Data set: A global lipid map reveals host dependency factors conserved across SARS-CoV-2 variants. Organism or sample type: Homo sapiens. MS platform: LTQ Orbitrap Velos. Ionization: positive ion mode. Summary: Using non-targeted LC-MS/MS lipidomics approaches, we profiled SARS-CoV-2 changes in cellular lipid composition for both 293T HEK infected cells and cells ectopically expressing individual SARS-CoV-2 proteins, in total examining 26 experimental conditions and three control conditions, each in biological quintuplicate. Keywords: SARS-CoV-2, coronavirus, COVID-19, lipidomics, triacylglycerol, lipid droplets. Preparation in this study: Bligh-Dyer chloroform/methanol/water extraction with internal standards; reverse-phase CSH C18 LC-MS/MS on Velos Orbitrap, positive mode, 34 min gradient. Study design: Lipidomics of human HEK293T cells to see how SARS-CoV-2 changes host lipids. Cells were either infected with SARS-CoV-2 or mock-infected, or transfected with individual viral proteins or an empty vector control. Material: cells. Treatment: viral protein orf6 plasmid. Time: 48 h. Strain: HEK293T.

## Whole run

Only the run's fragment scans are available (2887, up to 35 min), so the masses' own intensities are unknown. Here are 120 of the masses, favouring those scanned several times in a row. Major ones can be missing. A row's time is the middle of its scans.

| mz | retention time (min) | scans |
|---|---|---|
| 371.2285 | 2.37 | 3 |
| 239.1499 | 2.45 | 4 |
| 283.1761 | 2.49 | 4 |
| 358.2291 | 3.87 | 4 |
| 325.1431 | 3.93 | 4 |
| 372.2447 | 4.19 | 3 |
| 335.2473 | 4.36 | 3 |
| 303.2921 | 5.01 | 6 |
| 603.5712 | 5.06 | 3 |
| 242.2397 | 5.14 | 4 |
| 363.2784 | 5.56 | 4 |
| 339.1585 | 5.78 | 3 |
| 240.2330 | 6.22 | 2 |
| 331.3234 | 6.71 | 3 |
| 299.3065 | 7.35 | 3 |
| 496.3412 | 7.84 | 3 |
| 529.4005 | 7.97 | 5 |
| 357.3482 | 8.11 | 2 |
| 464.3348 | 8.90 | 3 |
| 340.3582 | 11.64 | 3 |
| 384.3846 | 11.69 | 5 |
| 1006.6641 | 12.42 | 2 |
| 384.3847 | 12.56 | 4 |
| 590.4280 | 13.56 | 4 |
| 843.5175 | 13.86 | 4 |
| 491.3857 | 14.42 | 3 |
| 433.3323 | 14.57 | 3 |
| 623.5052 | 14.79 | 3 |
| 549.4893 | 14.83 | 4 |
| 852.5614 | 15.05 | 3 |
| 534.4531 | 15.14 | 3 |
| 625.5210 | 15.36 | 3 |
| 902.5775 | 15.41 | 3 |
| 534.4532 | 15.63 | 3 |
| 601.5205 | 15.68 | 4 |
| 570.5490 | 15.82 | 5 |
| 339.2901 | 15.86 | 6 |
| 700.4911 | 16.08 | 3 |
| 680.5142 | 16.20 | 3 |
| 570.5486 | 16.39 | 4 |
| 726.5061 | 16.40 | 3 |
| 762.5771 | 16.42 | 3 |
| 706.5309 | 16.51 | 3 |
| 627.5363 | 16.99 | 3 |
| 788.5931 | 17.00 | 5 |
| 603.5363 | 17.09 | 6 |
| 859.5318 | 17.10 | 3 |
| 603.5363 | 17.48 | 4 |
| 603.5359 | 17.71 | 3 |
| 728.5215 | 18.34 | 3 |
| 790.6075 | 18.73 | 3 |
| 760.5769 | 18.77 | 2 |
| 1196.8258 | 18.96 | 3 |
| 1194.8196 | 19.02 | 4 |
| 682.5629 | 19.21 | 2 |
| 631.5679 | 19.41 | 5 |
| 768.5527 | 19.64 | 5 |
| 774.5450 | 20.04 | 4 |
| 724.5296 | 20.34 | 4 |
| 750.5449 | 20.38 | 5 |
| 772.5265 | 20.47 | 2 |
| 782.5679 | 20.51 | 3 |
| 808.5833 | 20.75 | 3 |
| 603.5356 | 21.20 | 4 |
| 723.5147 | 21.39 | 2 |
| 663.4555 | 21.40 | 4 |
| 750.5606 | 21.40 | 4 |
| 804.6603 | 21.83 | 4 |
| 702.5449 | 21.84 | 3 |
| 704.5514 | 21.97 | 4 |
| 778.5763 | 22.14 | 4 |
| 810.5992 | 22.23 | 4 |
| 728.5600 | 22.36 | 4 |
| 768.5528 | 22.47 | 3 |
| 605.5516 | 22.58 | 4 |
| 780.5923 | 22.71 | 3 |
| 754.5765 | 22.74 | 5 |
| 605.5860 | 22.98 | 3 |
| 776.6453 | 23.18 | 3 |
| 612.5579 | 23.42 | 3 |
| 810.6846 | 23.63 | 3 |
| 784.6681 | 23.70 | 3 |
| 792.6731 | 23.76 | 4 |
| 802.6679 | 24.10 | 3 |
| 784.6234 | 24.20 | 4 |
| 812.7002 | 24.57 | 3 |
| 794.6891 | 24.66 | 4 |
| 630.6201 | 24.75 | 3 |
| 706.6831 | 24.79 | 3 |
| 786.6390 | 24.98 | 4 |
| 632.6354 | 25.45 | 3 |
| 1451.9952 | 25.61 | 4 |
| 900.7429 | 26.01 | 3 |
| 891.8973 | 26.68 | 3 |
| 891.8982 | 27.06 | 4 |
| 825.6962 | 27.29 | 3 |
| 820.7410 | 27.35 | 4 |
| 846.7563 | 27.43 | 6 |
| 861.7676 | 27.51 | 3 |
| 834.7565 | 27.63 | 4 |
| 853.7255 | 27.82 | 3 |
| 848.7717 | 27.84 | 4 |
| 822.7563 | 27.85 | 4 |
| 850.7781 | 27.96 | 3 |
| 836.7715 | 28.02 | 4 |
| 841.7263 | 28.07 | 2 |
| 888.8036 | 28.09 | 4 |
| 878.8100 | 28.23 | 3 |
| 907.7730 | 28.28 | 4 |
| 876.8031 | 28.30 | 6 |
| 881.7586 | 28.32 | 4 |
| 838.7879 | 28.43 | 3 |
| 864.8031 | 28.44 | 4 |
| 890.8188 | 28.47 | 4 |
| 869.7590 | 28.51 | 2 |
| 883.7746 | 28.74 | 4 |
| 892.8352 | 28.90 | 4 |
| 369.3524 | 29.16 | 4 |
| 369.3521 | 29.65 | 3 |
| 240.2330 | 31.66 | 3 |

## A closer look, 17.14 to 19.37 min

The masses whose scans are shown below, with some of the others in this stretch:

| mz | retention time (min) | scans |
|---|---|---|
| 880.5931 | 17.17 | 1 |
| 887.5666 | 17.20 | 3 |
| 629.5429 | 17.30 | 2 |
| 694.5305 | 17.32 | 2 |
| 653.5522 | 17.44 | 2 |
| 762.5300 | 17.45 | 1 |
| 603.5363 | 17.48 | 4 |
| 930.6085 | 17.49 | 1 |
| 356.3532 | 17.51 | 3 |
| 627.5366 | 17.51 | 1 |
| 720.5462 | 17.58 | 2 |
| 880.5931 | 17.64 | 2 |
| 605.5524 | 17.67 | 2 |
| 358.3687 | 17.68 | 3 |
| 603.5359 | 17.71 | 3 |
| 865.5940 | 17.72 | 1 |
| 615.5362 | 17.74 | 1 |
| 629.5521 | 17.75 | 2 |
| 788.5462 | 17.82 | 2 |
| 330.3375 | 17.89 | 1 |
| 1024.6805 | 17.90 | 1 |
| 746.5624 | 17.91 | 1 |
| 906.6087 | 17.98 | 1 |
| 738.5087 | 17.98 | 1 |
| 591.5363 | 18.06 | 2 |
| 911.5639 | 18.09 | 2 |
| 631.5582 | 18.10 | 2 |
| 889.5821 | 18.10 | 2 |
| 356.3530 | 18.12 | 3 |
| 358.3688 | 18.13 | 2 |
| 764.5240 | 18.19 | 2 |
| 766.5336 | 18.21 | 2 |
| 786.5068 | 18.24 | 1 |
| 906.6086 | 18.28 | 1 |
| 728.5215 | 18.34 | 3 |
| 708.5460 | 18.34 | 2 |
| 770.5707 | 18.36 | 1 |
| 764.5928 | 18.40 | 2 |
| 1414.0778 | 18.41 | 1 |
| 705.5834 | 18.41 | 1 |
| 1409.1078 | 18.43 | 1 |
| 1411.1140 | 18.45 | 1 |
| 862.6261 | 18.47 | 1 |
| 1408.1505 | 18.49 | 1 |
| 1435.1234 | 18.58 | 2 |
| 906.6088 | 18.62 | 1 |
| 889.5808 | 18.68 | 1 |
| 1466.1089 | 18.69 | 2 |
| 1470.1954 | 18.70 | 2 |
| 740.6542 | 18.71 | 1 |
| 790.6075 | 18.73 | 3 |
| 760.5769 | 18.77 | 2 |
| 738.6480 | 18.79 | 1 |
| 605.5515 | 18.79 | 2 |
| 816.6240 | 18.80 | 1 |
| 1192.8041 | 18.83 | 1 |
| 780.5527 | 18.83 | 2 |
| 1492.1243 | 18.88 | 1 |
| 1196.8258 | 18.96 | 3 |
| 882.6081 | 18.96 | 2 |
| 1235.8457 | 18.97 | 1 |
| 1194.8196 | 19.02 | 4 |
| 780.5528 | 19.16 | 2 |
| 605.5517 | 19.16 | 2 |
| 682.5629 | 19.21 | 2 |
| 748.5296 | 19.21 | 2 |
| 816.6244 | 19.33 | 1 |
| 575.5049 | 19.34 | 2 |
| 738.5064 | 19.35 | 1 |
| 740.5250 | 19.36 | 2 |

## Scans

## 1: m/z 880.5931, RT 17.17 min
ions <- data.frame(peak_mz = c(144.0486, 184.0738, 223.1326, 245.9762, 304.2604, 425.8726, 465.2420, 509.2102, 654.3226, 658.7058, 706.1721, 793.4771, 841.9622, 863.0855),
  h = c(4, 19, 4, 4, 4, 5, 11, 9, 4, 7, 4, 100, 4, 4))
Ion formula probably C45H87NO13P+. A better scan would help confirm this.

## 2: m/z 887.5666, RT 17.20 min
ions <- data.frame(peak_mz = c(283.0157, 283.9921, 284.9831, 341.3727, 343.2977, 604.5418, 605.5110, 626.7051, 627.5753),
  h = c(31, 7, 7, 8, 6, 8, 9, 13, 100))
Ion formula probably C52H80NaO10+.
Peaks: m/z 343.2977 C22H40NaO+; m/z 627.5753 C42H75O3+

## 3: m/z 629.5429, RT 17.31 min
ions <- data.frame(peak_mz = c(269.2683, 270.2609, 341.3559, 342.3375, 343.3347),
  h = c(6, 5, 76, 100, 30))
Ion formula probably C41H71O4+. What was isolated is the M+2 isotope of that ion.

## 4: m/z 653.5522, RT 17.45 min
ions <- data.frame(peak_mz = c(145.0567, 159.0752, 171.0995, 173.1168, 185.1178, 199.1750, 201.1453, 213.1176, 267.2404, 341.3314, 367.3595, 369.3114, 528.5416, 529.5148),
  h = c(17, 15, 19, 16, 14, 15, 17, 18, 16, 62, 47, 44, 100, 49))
The ion is C43H73O4+. A better scan would help confirm this. Much of the strong signal is not assigned to this ion.

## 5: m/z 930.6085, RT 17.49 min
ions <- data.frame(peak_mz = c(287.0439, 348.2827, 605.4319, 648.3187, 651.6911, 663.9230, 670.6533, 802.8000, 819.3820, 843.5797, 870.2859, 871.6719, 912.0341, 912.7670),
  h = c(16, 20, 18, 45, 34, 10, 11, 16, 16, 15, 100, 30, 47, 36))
Ion formula probably C49H89NO13P+.

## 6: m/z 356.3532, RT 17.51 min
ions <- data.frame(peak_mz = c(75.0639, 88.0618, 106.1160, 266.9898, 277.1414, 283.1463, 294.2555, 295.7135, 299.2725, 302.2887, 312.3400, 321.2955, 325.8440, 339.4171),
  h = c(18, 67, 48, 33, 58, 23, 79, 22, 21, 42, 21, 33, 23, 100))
Ion formula probably C22H46NO2+. Much of the strong signal is not assigned to this ion.

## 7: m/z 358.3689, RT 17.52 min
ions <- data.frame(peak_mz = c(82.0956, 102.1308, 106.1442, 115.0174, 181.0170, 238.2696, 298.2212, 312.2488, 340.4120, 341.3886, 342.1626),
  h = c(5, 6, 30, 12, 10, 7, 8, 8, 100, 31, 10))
Ion formula probably C22H48NO2+. A better scan would help confirm this. Much of the strong signal is not assigned to this ion.

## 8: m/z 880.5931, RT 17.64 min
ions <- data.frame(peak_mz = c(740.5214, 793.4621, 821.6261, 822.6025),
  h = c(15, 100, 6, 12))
Ion formula probably C45H87NO13P+. Much of the strong signal is not assigned to this ion.

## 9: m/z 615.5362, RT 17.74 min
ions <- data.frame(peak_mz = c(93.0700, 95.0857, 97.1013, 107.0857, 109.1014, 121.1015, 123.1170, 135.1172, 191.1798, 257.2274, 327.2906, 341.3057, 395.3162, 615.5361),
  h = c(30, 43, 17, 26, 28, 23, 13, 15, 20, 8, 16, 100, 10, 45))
Ion formula probably C40H71O4+.
Peaks: m/z 93.0700 C7H9+; m/z 95.0857 C7H11+; m/z 97.1013 C7H13+; m/z 107.0857 C8H11+; m/z 109.1014 C8H13+; m/z 121.1015 C9H13+; m/z 123.1170 C9H15+; m/z 135.1172 C10H15+; m/z 191.1798 C14H23+; m/z 257.2274 C19H29+; m/z 327.2906 C20H39O3+; m/z 341.3057 C21H41O3+; m/z 395.3162 C24H43O4+; m/z 615.5361 C40H71O4+ (precursor)

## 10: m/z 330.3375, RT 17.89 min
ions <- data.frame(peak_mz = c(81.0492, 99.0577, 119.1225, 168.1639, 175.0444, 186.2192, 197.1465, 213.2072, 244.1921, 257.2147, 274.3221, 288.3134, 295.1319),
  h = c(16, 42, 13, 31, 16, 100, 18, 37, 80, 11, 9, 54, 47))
Ion formula probably C20H44NO2+. Much of the strong signal is not assigned to this ion.

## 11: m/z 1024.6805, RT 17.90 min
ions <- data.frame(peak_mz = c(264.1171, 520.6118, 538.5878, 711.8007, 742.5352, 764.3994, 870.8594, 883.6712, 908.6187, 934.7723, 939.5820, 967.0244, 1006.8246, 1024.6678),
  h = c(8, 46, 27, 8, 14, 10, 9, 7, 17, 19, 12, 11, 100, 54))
Ion formula probably C52H98NO18+. A better scan would help confirm this. Much of the strong signal is not assigned to this ion.

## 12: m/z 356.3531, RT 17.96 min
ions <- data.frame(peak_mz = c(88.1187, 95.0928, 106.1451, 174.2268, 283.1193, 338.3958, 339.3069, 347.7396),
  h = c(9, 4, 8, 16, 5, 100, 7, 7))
The ion is C22H46NO2+. Much of the strong signal is not assigned to this ion.

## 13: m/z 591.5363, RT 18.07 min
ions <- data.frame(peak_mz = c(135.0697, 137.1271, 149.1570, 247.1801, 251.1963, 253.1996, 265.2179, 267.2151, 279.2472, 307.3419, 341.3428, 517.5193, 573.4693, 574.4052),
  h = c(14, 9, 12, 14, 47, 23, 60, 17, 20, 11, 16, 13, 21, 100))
Ion formula probably C38H71O4+. Much of the strong signal is not assigned to this ion.

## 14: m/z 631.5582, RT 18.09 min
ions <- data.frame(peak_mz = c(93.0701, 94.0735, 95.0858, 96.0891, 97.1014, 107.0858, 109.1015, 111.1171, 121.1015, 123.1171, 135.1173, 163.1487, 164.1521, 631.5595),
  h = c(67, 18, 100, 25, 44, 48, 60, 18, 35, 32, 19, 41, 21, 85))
Small ions: 163.1487 C12H19+, 135.1173 C10H15+, 123.1171 C9H15+, 121.1015 C9H13+, 111.1171 C8H15+, 109.1015 C8H13+, 107.0858 C8H11+, 97.1014 C7H13+, 95.0858 C7H11+, 93.0701 C7H9+.

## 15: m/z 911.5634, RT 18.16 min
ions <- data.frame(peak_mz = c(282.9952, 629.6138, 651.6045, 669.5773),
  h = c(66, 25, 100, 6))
Ion C47H85NaO13P+, likely [M+Na]+ of C47H85O13P; structure open. A better scan would help confirm this.
Peaks: m/z 651.6045 C43H80NaO2+

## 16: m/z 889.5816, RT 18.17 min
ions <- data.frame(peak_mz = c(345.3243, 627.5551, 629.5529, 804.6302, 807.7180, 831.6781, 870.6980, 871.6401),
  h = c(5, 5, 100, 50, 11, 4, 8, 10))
Elutes with scan 15, and together they fit one molecule, C47H85O13P, as [M+Na]+ there and [M+H]+ here. Probably PI 38:3, C47H85O13P, as [M+H]+.
Peaks: m/z 627.5551 C38H75O6+; m/z 629.5529 C41H73O4+

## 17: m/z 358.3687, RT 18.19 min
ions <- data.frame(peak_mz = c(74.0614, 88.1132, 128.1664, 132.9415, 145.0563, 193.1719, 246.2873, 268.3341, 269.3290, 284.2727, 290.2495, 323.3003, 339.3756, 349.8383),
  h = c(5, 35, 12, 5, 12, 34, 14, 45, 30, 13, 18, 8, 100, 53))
Ion formula probably C22H48NO2+.

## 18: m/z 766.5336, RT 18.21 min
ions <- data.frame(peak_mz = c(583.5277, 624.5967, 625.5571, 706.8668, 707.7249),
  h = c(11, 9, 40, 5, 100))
The ion is C41H78NNaO8P+. A better scan would help confirm this. Much of the strong signal is not assigned to this ion.

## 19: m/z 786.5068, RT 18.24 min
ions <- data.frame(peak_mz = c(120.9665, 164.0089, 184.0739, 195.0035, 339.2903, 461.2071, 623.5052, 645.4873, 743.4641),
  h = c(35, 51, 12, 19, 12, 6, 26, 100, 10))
Ion formula probably C43H74NNaO8P+. Likely class: Glycerophospholipids.
Peaks: m/z 164.0089 C2H8NNaO4P+; m/z 195.0035 C3H9NaO6P+; m/z 339.2903 C21H39O3+; m/z 461.2071 C23H35NaO6P+; m/z 743.4641 C41H69NaO8P+ (C2H5N lost)

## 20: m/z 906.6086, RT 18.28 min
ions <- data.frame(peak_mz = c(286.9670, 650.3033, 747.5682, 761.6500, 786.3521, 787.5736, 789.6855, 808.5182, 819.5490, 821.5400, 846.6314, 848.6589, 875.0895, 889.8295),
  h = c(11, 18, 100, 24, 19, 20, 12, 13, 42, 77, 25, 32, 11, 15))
Ion formula probably C47H89NO13P+. A better scan would help confirm this.
Peaks: m/z 747.5682 C45H80O6P+; m/z 761.6500 C44H89O9+ (C3NO4P lost); m/z 787.5736 C40H84O12P+ (C7H5NO lost); m/z 821.5400 C42H80NO12P+•

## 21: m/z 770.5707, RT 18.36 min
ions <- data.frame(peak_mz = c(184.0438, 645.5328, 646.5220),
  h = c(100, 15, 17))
Ion formula probably C43H81NO8P+. A better scan would help confirm this.

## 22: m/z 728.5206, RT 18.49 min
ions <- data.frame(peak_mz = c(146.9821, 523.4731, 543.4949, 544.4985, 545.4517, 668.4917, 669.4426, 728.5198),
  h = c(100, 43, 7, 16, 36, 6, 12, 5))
Ion C38H76NNaO8P+, likely [M+Na]+ of C38H76NO8P; structure open.
Peaks: m/z 146.9821 C2H5NaO4P+; m/z 728.5198 C38H76NNaO8P+ (precursor)

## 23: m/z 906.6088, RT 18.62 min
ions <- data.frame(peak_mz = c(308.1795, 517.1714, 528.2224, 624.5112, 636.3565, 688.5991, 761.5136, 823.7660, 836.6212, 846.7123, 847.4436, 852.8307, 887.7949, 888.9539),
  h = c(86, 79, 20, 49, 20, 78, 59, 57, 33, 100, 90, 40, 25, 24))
Ion formula probably C47H89NO13P+. Another ion of the same compound would help confirm this.

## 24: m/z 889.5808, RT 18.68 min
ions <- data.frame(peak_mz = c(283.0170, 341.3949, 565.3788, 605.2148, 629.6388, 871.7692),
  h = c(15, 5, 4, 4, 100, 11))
The ion is C47H86O13P+. Another ion of the same compound would help confirm this. Much of the strong signal is not assigned to this ion.

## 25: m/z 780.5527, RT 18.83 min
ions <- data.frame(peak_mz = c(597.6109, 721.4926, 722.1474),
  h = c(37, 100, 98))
The ion is C42H80NNaO8P+. A better scan would help confirm this. Much of the strong signal is not assigned to this ion.

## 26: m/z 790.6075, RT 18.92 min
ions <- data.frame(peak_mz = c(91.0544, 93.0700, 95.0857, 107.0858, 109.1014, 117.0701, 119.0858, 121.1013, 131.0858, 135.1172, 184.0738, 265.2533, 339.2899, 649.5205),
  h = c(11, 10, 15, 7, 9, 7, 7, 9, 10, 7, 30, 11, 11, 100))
Small ions: 135.1172 C10H15+, 131.0858 C10H11+, 121.1013 C9H13+, 119.0858 C9H11+, 117.0701 C9H9+, 109.1014 C8H13+, 107.0858 C8H11+, 95.0857 C7H11+, 93.0700 C7H9+, 91.0544 C7H7+.

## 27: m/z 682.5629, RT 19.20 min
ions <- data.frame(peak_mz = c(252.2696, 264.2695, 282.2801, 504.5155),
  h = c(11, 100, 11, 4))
Probably HexCer 34:1;O2, C40H77NO8, as [M+H-H2O]+.
Peaks: m/z 252.2696 C17H34N+; m/z 264.2695 C18H34N+; m/z 282.2801 C18H36NO+; m/z 504.5155 C34H66NO+ (C6H10O6 lost)

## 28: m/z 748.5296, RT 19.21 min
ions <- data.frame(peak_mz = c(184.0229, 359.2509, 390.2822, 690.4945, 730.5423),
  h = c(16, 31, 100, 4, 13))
The ion is C43H75NO7P+. A better scan would help confirm this.

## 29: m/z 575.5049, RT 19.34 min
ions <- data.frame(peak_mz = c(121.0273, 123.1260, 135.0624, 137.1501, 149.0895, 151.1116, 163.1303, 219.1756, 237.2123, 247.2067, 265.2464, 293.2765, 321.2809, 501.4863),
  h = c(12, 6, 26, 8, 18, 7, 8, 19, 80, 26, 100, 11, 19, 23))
Ion formula probably C37H67O4+. A better scan would help confirm this. Much of the strong signal is not assigned to this ion.

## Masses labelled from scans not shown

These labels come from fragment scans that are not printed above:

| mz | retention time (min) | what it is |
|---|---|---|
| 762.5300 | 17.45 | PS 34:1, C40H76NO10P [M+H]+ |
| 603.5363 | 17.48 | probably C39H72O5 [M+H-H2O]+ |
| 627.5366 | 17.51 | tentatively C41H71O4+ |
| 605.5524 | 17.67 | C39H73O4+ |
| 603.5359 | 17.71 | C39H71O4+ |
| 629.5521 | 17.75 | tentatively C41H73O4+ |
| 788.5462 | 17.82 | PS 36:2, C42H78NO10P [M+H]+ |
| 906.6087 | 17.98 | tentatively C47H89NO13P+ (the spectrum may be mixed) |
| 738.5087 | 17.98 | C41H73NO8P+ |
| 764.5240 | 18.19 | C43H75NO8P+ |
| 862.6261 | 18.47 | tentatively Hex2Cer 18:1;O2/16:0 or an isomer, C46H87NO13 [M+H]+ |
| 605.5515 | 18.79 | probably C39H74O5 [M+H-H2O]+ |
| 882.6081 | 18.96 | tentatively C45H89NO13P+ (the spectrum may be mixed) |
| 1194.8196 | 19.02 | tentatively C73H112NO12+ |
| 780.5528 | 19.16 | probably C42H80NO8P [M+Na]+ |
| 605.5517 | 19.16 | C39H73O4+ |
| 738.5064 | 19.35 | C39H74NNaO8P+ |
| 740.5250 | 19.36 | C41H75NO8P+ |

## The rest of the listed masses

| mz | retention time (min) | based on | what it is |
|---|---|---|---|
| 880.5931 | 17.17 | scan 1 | tentatively C45H87NO13P+ |
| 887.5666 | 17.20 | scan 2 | tentatively C52H80NaO10+ |
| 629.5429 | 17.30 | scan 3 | perhaps an isotope peak of C41H71O4+ |
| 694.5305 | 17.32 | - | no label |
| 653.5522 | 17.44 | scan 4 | probably C43H73O4+ (the spectrum may be mixed) |
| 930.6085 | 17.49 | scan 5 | tentatively C49H89NO13P+ |
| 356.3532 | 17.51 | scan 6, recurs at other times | tentatively C22H46NO2+ (the spectrum may be mixed) (perhaps background, or a peak's tail) |
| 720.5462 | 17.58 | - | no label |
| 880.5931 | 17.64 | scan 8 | tentatively C45H87NO13P+ (the spectrum may be mixed) |
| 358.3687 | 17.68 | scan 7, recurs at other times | tentatively C22H48NO2+ (the spectrum may be mixed) (perhaps background, or a peak's tail) |
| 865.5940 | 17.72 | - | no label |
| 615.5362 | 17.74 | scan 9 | tentatively C40H71O4+ |
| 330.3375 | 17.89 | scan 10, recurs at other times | tentatively C20H44NO2+ (the spectrum may be mixed) (perhaps background, or a peak's tail) |
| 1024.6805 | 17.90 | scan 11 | tentatively C52H98NO18+ (the spectrum may be mixed) |
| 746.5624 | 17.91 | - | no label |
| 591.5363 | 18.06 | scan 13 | tentatively C38H71O4+ (the spectrum may be mixed) |
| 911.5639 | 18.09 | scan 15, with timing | probably [M+Na]+ of the molecule that gives 889.5821 (likely PI 38:3) |
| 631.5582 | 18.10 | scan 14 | no label |
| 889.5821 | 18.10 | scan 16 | likely PI 38:3, C47H85O13P [M+H]+ |
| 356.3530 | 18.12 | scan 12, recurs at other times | probably C22H46NO2+ (the spectrum may be mixed) (perhaps background, or a peak's tail) |
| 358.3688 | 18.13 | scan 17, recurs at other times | tentatively C22H48NO2+ (perhaps background, or a peak's tail) |
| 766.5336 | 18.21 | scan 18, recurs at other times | probably C41H78NNaO8P+ (the spectrum may be mixed) (perhaps background, or a peak's tail) |
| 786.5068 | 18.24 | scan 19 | tentatively C43H74NNaO8P+ |
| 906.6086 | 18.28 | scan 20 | tentatively C47H89NO13P+ |
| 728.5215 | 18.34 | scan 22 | probably C38H76NO8P [M+Na]+ |
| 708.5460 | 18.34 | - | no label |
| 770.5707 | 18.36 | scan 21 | tentatively C43H81NO8P+ |
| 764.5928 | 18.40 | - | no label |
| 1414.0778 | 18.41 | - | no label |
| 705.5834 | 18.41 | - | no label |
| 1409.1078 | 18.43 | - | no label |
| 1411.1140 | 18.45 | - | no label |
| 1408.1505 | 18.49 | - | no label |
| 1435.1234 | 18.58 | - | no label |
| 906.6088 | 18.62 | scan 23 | tentatively C47H89NO13P+ |
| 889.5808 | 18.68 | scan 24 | probably C47H86O13P+ (the spectrum may be mixed) |
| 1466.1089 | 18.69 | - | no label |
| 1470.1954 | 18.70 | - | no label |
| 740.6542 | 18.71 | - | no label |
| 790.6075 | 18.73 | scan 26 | no label |
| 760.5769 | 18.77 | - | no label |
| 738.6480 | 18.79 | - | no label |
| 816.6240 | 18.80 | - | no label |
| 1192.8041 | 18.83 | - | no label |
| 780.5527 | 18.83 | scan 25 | probably C42H80NNaO8P+ (the spectrum may be mixed) |
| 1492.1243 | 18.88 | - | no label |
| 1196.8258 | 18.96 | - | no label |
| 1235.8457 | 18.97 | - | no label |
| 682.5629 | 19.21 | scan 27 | likely HexCer 34:1;O2, C40H77NO8 [M+H-H2O]+ |
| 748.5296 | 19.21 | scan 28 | probably C43H75NO7P+ |
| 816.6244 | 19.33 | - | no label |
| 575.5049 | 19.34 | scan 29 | tentatively C37H67O4+ (the spectrum may be mixed) |

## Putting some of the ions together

- At 18.10 min, 2 masses probably come from one molecule, likely PI 38:3 (C47H85O13P): 889.5821 [M+H]+ and 911.5639 [M+Na]+.